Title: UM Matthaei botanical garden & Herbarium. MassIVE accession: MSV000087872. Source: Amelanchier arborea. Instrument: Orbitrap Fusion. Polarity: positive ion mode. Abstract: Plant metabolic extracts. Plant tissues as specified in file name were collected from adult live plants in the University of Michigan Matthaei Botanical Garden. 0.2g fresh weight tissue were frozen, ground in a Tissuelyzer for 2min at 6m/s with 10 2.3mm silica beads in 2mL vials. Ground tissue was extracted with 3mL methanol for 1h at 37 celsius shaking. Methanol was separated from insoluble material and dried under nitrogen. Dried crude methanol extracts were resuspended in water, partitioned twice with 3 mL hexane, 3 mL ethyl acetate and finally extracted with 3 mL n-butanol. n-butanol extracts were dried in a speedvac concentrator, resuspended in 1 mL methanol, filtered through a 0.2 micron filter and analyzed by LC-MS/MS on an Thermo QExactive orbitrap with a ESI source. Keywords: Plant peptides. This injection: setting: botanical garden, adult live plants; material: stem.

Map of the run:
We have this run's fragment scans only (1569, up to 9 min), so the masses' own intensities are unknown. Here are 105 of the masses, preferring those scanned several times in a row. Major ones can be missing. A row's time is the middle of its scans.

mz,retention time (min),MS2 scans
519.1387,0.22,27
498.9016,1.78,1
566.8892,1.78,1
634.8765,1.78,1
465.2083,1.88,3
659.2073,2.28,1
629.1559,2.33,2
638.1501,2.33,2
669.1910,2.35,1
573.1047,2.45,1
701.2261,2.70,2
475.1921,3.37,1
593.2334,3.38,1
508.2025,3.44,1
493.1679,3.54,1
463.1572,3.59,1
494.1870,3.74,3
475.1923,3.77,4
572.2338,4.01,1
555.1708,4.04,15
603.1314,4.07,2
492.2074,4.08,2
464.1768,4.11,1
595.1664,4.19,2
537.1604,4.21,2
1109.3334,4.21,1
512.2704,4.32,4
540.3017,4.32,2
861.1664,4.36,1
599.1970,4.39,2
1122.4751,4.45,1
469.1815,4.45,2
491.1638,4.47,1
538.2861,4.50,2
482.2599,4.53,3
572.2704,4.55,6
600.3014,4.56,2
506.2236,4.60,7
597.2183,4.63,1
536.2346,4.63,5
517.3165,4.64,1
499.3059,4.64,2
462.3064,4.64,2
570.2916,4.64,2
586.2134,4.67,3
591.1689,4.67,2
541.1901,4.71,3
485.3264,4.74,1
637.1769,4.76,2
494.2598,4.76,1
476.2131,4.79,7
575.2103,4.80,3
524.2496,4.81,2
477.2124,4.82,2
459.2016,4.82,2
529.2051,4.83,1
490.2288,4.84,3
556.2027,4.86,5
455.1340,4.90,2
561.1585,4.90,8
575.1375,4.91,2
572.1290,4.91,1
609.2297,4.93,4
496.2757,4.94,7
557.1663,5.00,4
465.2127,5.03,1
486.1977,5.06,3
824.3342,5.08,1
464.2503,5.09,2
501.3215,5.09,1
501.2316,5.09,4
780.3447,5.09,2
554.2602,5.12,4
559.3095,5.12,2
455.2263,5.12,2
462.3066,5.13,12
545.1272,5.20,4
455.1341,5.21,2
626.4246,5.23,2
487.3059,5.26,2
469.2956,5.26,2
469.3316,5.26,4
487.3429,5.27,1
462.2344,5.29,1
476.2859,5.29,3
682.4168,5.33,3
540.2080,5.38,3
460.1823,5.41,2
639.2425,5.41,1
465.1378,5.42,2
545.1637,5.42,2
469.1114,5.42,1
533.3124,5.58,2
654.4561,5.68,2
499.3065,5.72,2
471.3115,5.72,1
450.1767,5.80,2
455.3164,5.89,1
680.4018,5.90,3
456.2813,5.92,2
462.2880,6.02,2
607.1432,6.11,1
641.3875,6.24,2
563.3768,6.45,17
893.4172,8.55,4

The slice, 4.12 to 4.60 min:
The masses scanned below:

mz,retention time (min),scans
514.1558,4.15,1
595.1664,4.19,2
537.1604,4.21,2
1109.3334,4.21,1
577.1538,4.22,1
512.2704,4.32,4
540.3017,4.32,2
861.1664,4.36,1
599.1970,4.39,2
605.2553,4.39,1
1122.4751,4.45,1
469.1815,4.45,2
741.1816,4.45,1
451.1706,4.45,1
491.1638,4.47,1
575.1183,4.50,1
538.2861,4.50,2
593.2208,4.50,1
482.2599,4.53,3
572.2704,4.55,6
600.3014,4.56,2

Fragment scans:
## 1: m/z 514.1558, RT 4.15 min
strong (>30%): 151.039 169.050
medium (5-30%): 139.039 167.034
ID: Ion C22H28NO13+, likely [M+NH4]+ of C22H24O13; structure open. Estimated probability 0.99. Class: Tannins.
Possible structures for C22H24O13 [M+NH4]+ (probability):
- COc1cc(C(=O)Oc2cc(OC3OC(CO)C(O)C(O)C3O)cc(O)c2CC(=O)O)ccc1O (12%)
- not listed (88%)
Assigned peaks:
- 139.039 = C7H7O3+
- 151.039 = C8H7O3+
- 167.034 = C8H7O4+
- 169.050 = C8H9O4+

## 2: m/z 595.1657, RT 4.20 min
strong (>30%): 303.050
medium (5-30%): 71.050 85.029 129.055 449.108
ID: C27H30O15, seen as [M+H]+. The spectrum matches Quercetin-3,7-O-alpha-L-dirhamnopyranoside, CC1OC(Oc2cc(O)c3c(=O)c(OC4OC(C)C(O)C(O)C4O)c(-c4ccc(O)c(O)c4)oc3c2)C(O)C(O)C1O (MSI level 2). No standard was run, so an isomer is possible. Class: Phenylpropanoids and polyketides > Flavonoids.
Assigned peaks:
- 71.050 = C4H7O+
- 85.029 = C4H5O2+
- 129.055 = C6H9O3+
- 303.050 = C15H11O7+
- 449.108 = C21H21O11+

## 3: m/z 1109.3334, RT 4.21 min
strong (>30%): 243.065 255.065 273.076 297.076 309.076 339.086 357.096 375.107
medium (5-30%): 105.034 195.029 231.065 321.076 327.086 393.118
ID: Tentative composition C50H61O28+. Estimated probability 0.60.
Assigned peaks:
- 105.034 = C7H5O+
- 195.029 = C9H7O5+
- 231.065 = C13H11O4+
- 243.065 = C14H11O4+
- 255.065 = C15H11O4+
- 273.076 = C15H13O5+
- 297.076 = C17H13O5+
- 309.076 = C18H13O5+
- 321.076 = C19H13O5+
- 327.086 = C18H15O6+
- 339.086 = C19H15O6+
- 357.096 = C19H17O7+
- 375.107 = C19H19O8+
- 393.118 = C19H21O9+

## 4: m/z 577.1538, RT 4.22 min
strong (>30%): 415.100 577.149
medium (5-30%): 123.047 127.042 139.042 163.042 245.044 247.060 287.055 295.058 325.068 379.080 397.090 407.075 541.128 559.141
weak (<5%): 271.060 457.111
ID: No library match. No formula scored well. Precursor loses C6H10O5 to 415.100, C6H12O6 to 397.090.

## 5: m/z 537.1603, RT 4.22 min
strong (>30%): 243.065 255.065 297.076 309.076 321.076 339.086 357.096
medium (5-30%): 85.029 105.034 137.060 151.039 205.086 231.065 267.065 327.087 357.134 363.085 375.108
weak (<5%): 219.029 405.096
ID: Composition C25H29O13+; not identified further. Estimated probability 1.00.
Assigned peaks:
- 85.029 = C4H5O2+
- 105.034 = C7H5O+
- 137.060 = C8H9O2+
- 151.039 = C8H7O3+
- 205.086 = C12H13O3+
- 219.029 = C11H7O5+
- 231.065 = C13H11O4+
- 243.065 = C14H11O4+
- 255.065 = C15H11O4+
- 267.065 = C16H11O4+
- 297.076 = C17H13O5+
- 309.076 = C18H13O5+
- 327.087 = C18H15O6+
- 339.086 = C19H15O6+
- 357.096 = C19H17O7+
- 357.134 = C20H21O6+
- 375.108 = C19H19O8+
- 405.096 = C23H17O7+

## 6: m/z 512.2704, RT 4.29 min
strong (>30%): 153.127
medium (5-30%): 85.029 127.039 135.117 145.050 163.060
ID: Ion C22H42NO12+, likely [M+NH4]+ of C22H38O12; structure open. Estimated probability 0.99.
Assigned peaks:
- 85.029 = C4H5O2+
- 127.039 = C6H7O3+
- 135.117 = C10H15+
- 145.050 = C6H9O4+
- 153.127 = C10H17O+
- 163.060 = C6H11O5+

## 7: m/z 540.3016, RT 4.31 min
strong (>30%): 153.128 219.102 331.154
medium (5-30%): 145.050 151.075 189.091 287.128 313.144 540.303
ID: Tentative composition C24H46NO12+. Estimated probability 0.51.
Assigned peaks:
- 145.050 = C6H9O4+
- 151.075 = C9H11O2+
- 153.128 = C10H17O+
- 189.091 = C12H13O2+
- 219.102 = C13H15O3+
- 287.128 = C17H19O4+
- 540.303 = precursor

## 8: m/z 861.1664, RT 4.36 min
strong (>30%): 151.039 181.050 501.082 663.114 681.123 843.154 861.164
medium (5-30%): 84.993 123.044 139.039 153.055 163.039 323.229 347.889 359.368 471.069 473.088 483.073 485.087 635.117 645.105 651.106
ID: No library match. No formula scored well. Precursor loses H2O to 843.154. Low-mass fragments fit 153.055 C8H9O3+, 123.044 C7H7O2+.

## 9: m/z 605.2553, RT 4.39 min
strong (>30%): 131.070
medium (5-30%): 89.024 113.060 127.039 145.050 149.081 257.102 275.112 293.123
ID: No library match. Ranked ion formulas (unconfirmed): C26H41N2O14+ 0.35; C24H46O15P+ 0.13; C29H42NaO12+ 0.08. Low-mass fragments fit 131.070 C6H11O3+, 127.039 C6H7O3+, 113.060 C6H9O2+, 89.024 C3H5O3+.

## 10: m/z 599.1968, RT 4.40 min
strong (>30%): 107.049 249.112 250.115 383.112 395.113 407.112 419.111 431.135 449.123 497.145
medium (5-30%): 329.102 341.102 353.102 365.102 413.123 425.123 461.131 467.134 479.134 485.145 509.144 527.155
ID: Likely Phloretin + C-Hex, C-Hex, O=C(CCc1ccc(O)cc1)c1c(O)c(C2OC(CO)C(O)C(O)C2O)c(O)c(C2OC(CO)C(O)C(O)C2O)c1O or a close isomer (C27H34O15, [M+H]+). Estimated probability 0.84. Class: Linear 1,3-diarylpropanoids.
Possible structures for C27H34O15 [M+H]+ (probability):
- Phloretin + C-Hex, C-Hex, O=C(CCc1ccc(O)cc1)c1c(O)c(C2OC(CO)C(O)C(O)C2O)c(O)c(C2OC(CO)C(O)C(O)C2O)c1O (41%)
- not listed (59%)
Assigned peaks:
- 107.049 = C7H7O+
- 249.112 = C14H17O4+
- 329.102 = C18H17O6+
- 341.102 = C19H17O6+
- 419.111 = C24H19O7+
- 431.135 = C22H23O9+
- 449.123 = C25H21O8+
- 461.131 = C19H25O13+
- 467.134 = C25H23O9+
- 479.134 = C26H23O9+
- 485.145 = C25H25O10+
- 497.145 = C26H25O10+
- 509.144 = C27H25O10+
- 527.155 = C27H27O11+

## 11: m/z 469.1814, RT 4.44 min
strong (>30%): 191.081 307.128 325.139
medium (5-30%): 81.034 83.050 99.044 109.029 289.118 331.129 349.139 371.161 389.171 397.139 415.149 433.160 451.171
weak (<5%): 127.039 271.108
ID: Tentative composition C21H29N2O10+. Estimated probability 0.85.
Assigned peaks:
- 81.034 = C5H5O+
- 83.050 = C5H7O+
- 99.044 = C5H7O2+
- 109.029 = C6H5O2+
- 127.039 = C6H7O3+
- 191.081 = C10H11N2O2+
- 271.108 = C15H15N2O3+
- 289.118 = C15H17N2O4+
- 307.128 = C15H19N2O5+
- 325.139 = C15H21N2O6+
- 331.129 = C17H19N2O5+
- 349.139 = C17H21N2O6+
- 371.161 = C20H23N2O5+
- 389.171 = C20H25N2O6+
- 397.139 = C21H21N2O6+
- 415.149 = C21H23N2O7+
- 433.160 = C21H25N2O8+
- 451.171 = C21H27N2O9+

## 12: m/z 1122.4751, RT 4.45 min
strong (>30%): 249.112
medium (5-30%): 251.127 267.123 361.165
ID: Ion C54H76NO24+, likely [2M+NH4]+ of C27H36O12; structure open. Another ion of the same compound would help confirm this. Estimated probability 0.79.
Assigned peaks:
- 249.112 = C14H17O4+
- 251.127 = C14H19O4+
- 267.123 = C14H19O5+
- 361.165 = C20H25O6+

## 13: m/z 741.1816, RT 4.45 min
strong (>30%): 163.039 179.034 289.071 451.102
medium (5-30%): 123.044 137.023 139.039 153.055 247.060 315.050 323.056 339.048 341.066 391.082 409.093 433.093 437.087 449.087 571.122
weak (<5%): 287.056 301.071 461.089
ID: [M+H]+ of C39H32O15, probably cinchonain IIa, O=C1CC(c2ccc(O)c(O)c2)c2c(cc(O)c3c2OC(c2ccc(O)c(O)c2)C(O)C3c2c(O)cc(O)c3c2OC(c2ccc(O)c(O)c2)C(O)C3)O1. Estimated probability 0.75. Class: Flavonoids.
Possible structures for C39H32O15 [M+H]+ (probability):
- cinchonain IIa, O=C1CC(c2ccc(O)c(O)c2)c2c(cc(O)c3c2OC(c2ccc(O)c(O)c2)C(O)C3c2c(O)cc(O)c3c2OC(c2ccc(O)c(O)c2)C(O)C3)O1 (75%)
- not listed (25%)
Assigned peaks:
- 123.044 = C7H7O2+
- 137.023 = C7H5O3+
- 139.039 = C7H7O3+
- 153.055 = C8H9O3+
- 163.039 = C9H7O3+
- 179.034 = C9H7O4+
- 247.060 = C13H11O5+
- 287.056 = C15H11O6+
- 289.071 = C15H13O6+ (piece *c1c(O)cc(O)c2c1OC(c1ccc(O)c(O)c1)C(O)C2)
- 301.071 = C16H13O6+
- 315.050 = C16H11O7+
- 323.056 = C18H11O6+
- 341.066 = C18H13O7+
- 391.082 = C22H15O7+
- 409.093 = C22H17O8+
- 433.093 = C24H17O8+
- 437.087 = C23H17O9+
- 449.087 = C24H17O9+
- 451.102 = C24H19O9+
- 461.089 = C25H17O9+
- 571.122 = C31H23O11+

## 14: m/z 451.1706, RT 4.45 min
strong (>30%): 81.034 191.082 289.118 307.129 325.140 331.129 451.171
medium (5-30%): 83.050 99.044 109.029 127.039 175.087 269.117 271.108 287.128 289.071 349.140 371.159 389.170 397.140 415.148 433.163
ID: Tentative composition C21H27N2O9+. Another ion of the same compound would help confirm this. Estimated probability 0.82.
Assigned peaks:
- 81.034 = C5H5O+
- 83.050 = C5H7O+
- 99.044 = C5H7O2+
- 109.029 = C6H5O2+
- 127.039 = C6H7O3+
- 175.087 = C10H11N2O+
- 191.082 = C10H11N2O2+
- 269.117 = C17H17O3+
- 271.108 = C15H15N2O3+
- 287.128 = C17H19O4+
- 289.071 = C15H13O6+
- 289.118 = C15H17N2O4+
- 307.129 = C15H19N2O5+
- 325.140 = C15H21N2O6+
- 331.129 = C17H19N2O5+
- 349.140 = C17H21N2O6+
- 371.159 = C20H23N2O5+
- 389.170 = C20H25N2O6+
- 397.140 = C21H21N2O6+
- 451.171 = precursor

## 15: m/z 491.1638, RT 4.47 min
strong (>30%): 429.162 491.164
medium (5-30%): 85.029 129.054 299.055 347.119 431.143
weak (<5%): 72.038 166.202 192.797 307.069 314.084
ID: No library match. No formula scored well. Precursor loses C2H4O2 to 431.143. Low-mass fragments fit 85.029 C4H5O2+.

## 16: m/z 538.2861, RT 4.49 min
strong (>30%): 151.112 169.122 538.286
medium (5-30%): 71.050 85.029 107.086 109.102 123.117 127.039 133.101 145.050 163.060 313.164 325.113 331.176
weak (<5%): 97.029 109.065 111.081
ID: Ion C24H44NO12+, likely [M+NH4]+ of C24H40O12; structure open. Estimated probability 0.87.
Assigned peaks:
- 71.050 = C4H7O+
- 85.029 = C4H5O2+
- 97.029 = C5H5O2+
- 107.086 = C8H11+
- 109.065 = C7H9O+
- 109.102 = C8H13+
- 111.081 = C7H11O+
- 123.117 = C9H15+
- 127.039 = C6H7O3+
- 133.101 = C10H13+
- 145.050 = C6H9O4+
- 151.112 = C10H15O+
- 163.060 = C6H11O5+
- 169.122 = C10H17O2+
- 313.164 = C16H25O6+
- 325.113 = C12H21O10+
- 331.176 = C16H27O7+
- 538.286 = precursor

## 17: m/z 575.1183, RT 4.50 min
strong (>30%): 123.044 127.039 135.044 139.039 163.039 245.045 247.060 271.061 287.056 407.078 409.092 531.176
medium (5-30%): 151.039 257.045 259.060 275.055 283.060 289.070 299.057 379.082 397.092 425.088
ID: Ion C30H23O12+, likely [M+H]+ of C30H22O12; structure open. Estimated probability 0.95.
Possible structures for C30H22O12 [M+H]+ (probability):
- O=C1Cc2c(O)cc3c(c2OC1c1ccc(O)c(O)c1)C1c2c(O)cc(O)cc2OC(c2ccc(O)c(O)c2)(O3)C1O (in silico) (13%)
- O=C1Cc2c(O)cc(O)c(C3C(=O)C(c4ccc(O)c(O)c4)Oc4cc(O)cc(O)c43)c2OC1c1ccc(O)c(O)c1 (7%)
- O=C1C(c2ccc(O)c(O)c2)Oc2cc(O)cc(O)c2C1C1C(=O)C(c2ccc(O)c(O)c2)Oc2cc(O)cc(O)c21 (6%)
- not listed (74%)
Assigned peaks:
- 123.044 = C7H7O2+
- 127.039 = C6H7O3+
- 135.044 = C8H7O2+
- 139.039 = C7H7O3+
- 151.039 = C8H7O3+
- 163.039 = C9H7O3+
- 245.045 = C13H9O5+
- 247.060 = C13H11O5+
- 257.045 = C14H9O5+
- 259.060 = C14H11O5+
- 271.061 = C15H11O5+
- 275.055 = C14H11O6+
- 283.060 = C16H11O5+
- 287.056 = C15H11O6+
- 289.070 = C15H13O6+
- 299.057 = C16H11O6+
- 379.082 = C21H15O7+
- 397.092 = C21H17O8+
- 407.078 = C22H15O8+
- 409.092 = C22H17O8+
- 425.088 = C22H17O9+

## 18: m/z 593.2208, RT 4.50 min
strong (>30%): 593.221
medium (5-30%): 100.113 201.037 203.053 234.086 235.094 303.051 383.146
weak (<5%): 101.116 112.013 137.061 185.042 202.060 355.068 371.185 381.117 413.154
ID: [M+Na]+ of C27H38O13; a weak lead is Rourinoside, COc1cc(C(OC2OC(CO)C(O)C(O)C2O)C(CO)Oc2c(OC)cc(CCCO)cc2OC)ccc1O or something close to it. Estimated probability 0.52.
Possible structures for C27H38O13 [M+Na]+ (probability):
- Rourinoside, COc1cc(C(OC2OC(CO)C(O)C(O)C2O)C(CO)Oc2c(OC)cc(CCCO)cc2OC)ccc1O (42%)
- not listed (58%)
Assigned peaks:
- 185.042 = C6H10NaO5+
- 201.037 = C6H10NaO6+
- 203.053 = C6H12NaO6+
- 234.086 = C11H15NaO4+•
- 235.094 = C11H16NaO4+
- 303.051 = C15H11O7+
- 383.146 = C20H24NaO6+
- 593.221 = precursor

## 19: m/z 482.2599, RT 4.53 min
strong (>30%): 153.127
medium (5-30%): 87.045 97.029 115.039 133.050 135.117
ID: Ion C21H40NO11+, likely [M+NH4]+ of C21H36O11; structure open. Estimated probability 0.98.
Possible structures for C21H36O11 [M+NH4]+ (probability):
- C=CC1(C)CCC(C(C)(C)OC2OC(COC3OCC(O)(CO)C3O)C(O)C(O)C2O)O1 (13%)
- CC1(C)C2CCC(O)(COC3OC(COC4OCC(O)(CO)C4O)C(O)C(O)C3O)C1C2 (4%)
- CC1(C)OC2(C)CCC1CC2OC1OC(COC2OCC(O)(CO)C2O)C(O)C(O)C1O (4%)
- Linalool oxide D 3-[apiosyl-(1->6)-glucoside], C=CC1(C)CCC(OC2OC(COC3OCC(O)(CO)C3O)C(O)C(O)C2O)C(C)(C)O1 (4%)
- not listed (75%)
Assigned peaks:
- 87.045 = C4H7O2+
- 97.029 = C5H5O2+
- 115.039 = C5H7O3+
- 133.050 = C5H9O4+
- 135.117 = C10H15+
- 153.127 = C10H17O+

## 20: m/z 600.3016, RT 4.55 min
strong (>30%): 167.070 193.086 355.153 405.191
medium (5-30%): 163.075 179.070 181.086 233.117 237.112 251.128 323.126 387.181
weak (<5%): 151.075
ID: Ion C29H46NO12+, likely [M+NH4]+ of C29H42O12; structure open. Estimated probability 0.97.
Assigned peaks:
- 151.075 = C9H11O2+
- 163.075 = C10H11O2+
- 167.070 = C9H11O3+
- 179.070 = C10H11O3+
- 181.086 = C10H13O3+
- 193.086 = C11H13O3+
- 233.117 = C14H17O3+
- 237.112 = C13H17O4+
- 251.128 = C14H19O4+
- 323.126 = C20H19O4+
- 405.191 = C22H29O7+

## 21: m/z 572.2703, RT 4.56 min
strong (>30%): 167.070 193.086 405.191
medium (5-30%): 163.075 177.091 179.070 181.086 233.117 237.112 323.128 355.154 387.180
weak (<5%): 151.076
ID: [M+NH4]+ of C27H38O12; a weak lead is Ssioriside, COc1cc(CC(CO)C(COC2OCC(O)C(O)C2O)Cc2cc(OC)c(O)c(OC)c2)cc(OC)c1O or something close to it. Estimated probability 0.69. Class: Lignan glycosides.
Assigned peaks:
- 151.076 = C9H11O2+
- 163.075 = C10H11O2+
- 167.070 = C9H11O3+
- 177.091 = C11H13O2+
- 179.070 = C10H11O3+
- 181.086 = C10H13O3+
- 193.086 = C11H13O3+
- 233.117 = C14H17O3+
- 237.112 = C13H17O4+
- 405.191 = C22H29O7+

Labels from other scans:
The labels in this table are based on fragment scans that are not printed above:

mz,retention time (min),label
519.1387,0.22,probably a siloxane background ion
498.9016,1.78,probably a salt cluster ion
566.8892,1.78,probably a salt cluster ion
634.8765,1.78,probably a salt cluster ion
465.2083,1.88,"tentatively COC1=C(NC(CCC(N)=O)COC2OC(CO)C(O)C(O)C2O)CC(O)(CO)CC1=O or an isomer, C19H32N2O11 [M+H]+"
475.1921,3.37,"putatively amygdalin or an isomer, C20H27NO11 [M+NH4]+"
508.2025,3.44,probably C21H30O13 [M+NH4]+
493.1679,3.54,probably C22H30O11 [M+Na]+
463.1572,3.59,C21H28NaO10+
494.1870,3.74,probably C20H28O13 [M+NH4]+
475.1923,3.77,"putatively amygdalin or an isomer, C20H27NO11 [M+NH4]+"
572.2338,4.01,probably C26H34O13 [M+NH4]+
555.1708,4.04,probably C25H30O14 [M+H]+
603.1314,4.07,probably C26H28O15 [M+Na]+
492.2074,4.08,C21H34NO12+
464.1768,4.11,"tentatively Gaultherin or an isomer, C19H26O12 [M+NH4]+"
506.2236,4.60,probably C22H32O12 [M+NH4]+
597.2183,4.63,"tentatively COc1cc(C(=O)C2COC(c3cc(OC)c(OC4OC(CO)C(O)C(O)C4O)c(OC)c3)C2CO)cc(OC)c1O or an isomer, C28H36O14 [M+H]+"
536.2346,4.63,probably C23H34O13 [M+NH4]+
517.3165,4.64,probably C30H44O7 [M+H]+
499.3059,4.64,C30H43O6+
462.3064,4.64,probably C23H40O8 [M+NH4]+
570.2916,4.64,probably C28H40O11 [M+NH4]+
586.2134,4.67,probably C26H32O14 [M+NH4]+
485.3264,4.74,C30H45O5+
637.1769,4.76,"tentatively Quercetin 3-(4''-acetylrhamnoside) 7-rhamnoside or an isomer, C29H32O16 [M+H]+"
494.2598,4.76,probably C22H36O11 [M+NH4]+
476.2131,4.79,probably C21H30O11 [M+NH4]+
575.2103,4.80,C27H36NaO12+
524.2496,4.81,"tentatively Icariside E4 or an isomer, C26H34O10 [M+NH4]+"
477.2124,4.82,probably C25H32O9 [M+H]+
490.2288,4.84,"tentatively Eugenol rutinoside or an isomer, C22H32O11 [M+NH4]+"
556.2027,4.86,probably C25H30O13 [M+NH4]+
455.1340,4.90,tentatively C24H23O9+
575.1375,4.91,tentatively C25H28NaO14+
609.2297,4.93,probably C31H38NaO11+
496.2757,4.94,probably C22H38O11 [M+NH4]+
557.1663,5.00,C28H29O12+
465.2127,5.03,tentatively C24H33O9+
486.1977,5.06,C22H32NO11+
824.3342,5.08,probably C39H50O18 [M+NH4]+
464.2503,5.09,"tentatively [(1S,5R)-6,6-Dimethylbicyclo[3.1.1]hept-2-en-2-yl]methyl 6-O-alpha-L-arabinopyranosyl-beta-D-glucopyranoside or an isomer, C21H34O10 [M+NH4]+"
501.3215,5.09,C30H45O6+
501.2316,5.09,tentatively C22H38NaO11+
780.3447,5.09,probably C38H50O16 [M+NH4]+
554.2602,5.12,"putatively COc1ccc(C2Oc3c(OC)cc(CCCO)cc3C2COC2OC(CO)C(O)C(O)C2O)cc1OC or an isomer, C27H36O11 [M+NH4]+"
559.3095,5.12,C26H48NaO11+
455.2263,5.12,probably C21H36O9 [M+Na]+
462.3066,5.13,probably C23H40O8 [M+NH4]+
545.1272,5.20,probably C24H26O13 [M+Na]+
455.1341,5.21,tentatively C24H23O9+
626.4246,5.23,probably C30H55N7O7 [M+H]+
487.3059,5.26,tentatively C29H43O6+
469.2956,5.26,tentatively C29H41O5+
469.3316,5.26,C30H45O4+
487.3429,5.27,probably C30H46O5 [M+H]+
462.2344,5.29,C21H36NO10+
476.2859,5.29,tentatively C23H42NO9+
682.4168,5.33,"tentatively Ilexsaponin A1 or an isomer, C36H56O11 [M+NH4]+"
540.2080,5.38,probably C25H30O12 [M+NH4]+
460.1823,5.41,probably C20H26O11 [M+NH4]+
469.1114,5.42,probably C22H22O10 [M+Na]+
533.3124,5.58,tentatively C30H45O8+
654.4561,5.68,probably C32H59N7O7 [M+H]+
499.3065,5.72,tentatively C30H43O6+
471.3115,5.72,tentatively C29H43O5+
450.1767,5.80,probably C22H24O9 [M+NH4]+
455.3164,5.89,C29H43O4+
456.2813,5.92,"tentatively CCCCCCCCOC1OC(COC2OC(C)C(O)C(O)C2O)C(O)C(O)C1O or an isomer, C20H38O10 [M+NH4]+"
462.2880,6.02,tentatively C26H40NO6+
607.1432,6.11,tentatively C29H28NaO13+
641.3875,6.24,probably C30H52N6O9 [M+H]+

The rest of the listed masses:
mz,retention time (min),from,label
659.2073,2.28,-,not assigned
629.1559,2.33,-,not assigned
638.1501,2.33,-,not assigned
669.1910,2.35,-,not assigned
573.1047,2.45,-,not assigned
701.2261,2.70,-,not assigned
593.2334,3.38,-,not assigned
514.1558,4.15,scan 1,probably C22H24O13 [M+NH4]+
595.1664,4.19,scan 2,"putatively Quercetin-3,7-O-alpha-L-dirhamnopyranoside or an isomer, C27H30O15 [M+H]+"
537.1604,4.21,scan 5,C25H29O13+
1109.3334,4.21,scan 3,tentatively C50H61O28+
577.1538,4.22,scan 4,not assigned
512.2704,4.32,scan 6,probably C22H38O12 [M+NH4]+
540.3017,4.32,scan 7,tentatively C24H46NO12+
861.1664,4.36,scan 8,not assigned
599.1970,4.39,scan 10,"likely Phloretin + C-Hex, C-Hex or an isomer, C27H34O15 [M+H]+"
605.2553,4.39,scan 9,not assigned
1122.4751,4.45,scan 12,probably C27H36O12 [2M+NH4]+
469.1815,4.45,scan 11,tentatively C21H29N2O10+
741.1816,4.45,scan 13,"likely cinchonain IIa, C39H32O15 [M+H]+"
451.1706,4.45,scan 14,tentatively C21H27N2O9+
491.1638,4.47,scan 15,not assigned
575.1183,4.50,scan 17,probably C30H22O12 [M+H]+
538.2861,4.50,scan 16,probably C24H40O12 [M+NH4]+
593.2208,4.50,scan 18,"tentatively Rourinoside or an isomer, C27H38O13 [M+Na]+"
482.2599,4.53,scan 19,probably C21H36O11 [M+NH4]+
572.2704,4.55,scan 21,"tentatively Ssioriside or an isomer, C27H38O12 [M+NH4]+"
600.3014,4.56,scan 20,probably C29H42O12 [M+NH4]+
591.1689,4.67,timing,probably [M+Na]+ of the molecule that gives 586.2134 (C26H32O14)
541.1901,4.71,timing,probably [M+Na]+ of the molecule that gives 536.2346 (C23H34O13)
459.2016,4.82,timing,probably [M+H-H2O]+ of the molecule that gives 477.2124 (C25H32O9)
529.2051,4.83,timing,probably [M+Na]+ of the molecule that gives 524.2496 (tentatively Icariside E4 or an isomer)
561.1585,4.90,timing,probably [M+Na]+ of the molecule that gives 556.2027 (C25H30O13)
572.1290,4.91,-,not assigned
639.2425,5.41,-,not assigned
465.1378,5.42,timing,probably [M+Na]+ of the molecule that gives 460.1823 (C20H26O11)
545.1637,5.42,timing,probably [M+Na]+ of the molecule that gives 540.2080 (C25H30O12)
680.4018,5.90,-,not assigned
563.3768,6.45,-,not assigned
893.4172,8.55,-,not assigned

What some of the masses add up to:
- At 4.63 min, 2 masses probably come from one molecule, C23H34O13: 536.2346 [M+NH4]+ and 541.1901 [M+Na]+.
- At 4.67 min, 2 masses probably come from one molecule, C26H32O14: 586.2134 [M+NH4]+ and 591.1689 [M+Na]+.
- At 4.81 min, 2 masses probably come from one molecule, tentatively Icariside E4 or an isomer (C26H34O10): 524.2496 [M+NH4]+ and 529.2051 [M+Na]+.
- At 4.82 min, 2 masses probably come from one molecule, C25H32O9: 477.2124 [M+H]+ and 459.2016 [M+H-H2O]+.
- At 4.86 min, 2 masses probably come from one molecule, C25H30O13: 556.2027 [M+NH4]+ and 561.1585 [M+Na]+.
- At 5.38 min, 2 masses probably come from one molecule, C25H30O12: 540.2080 [M+NH4]+ and 545.1637 [M+Na]+.
- At 5.41 min, 2 masses probably come from one molecule, C20H26O11: 460.1823 [M+NH4]+ and 465.1378 [M+Na]+.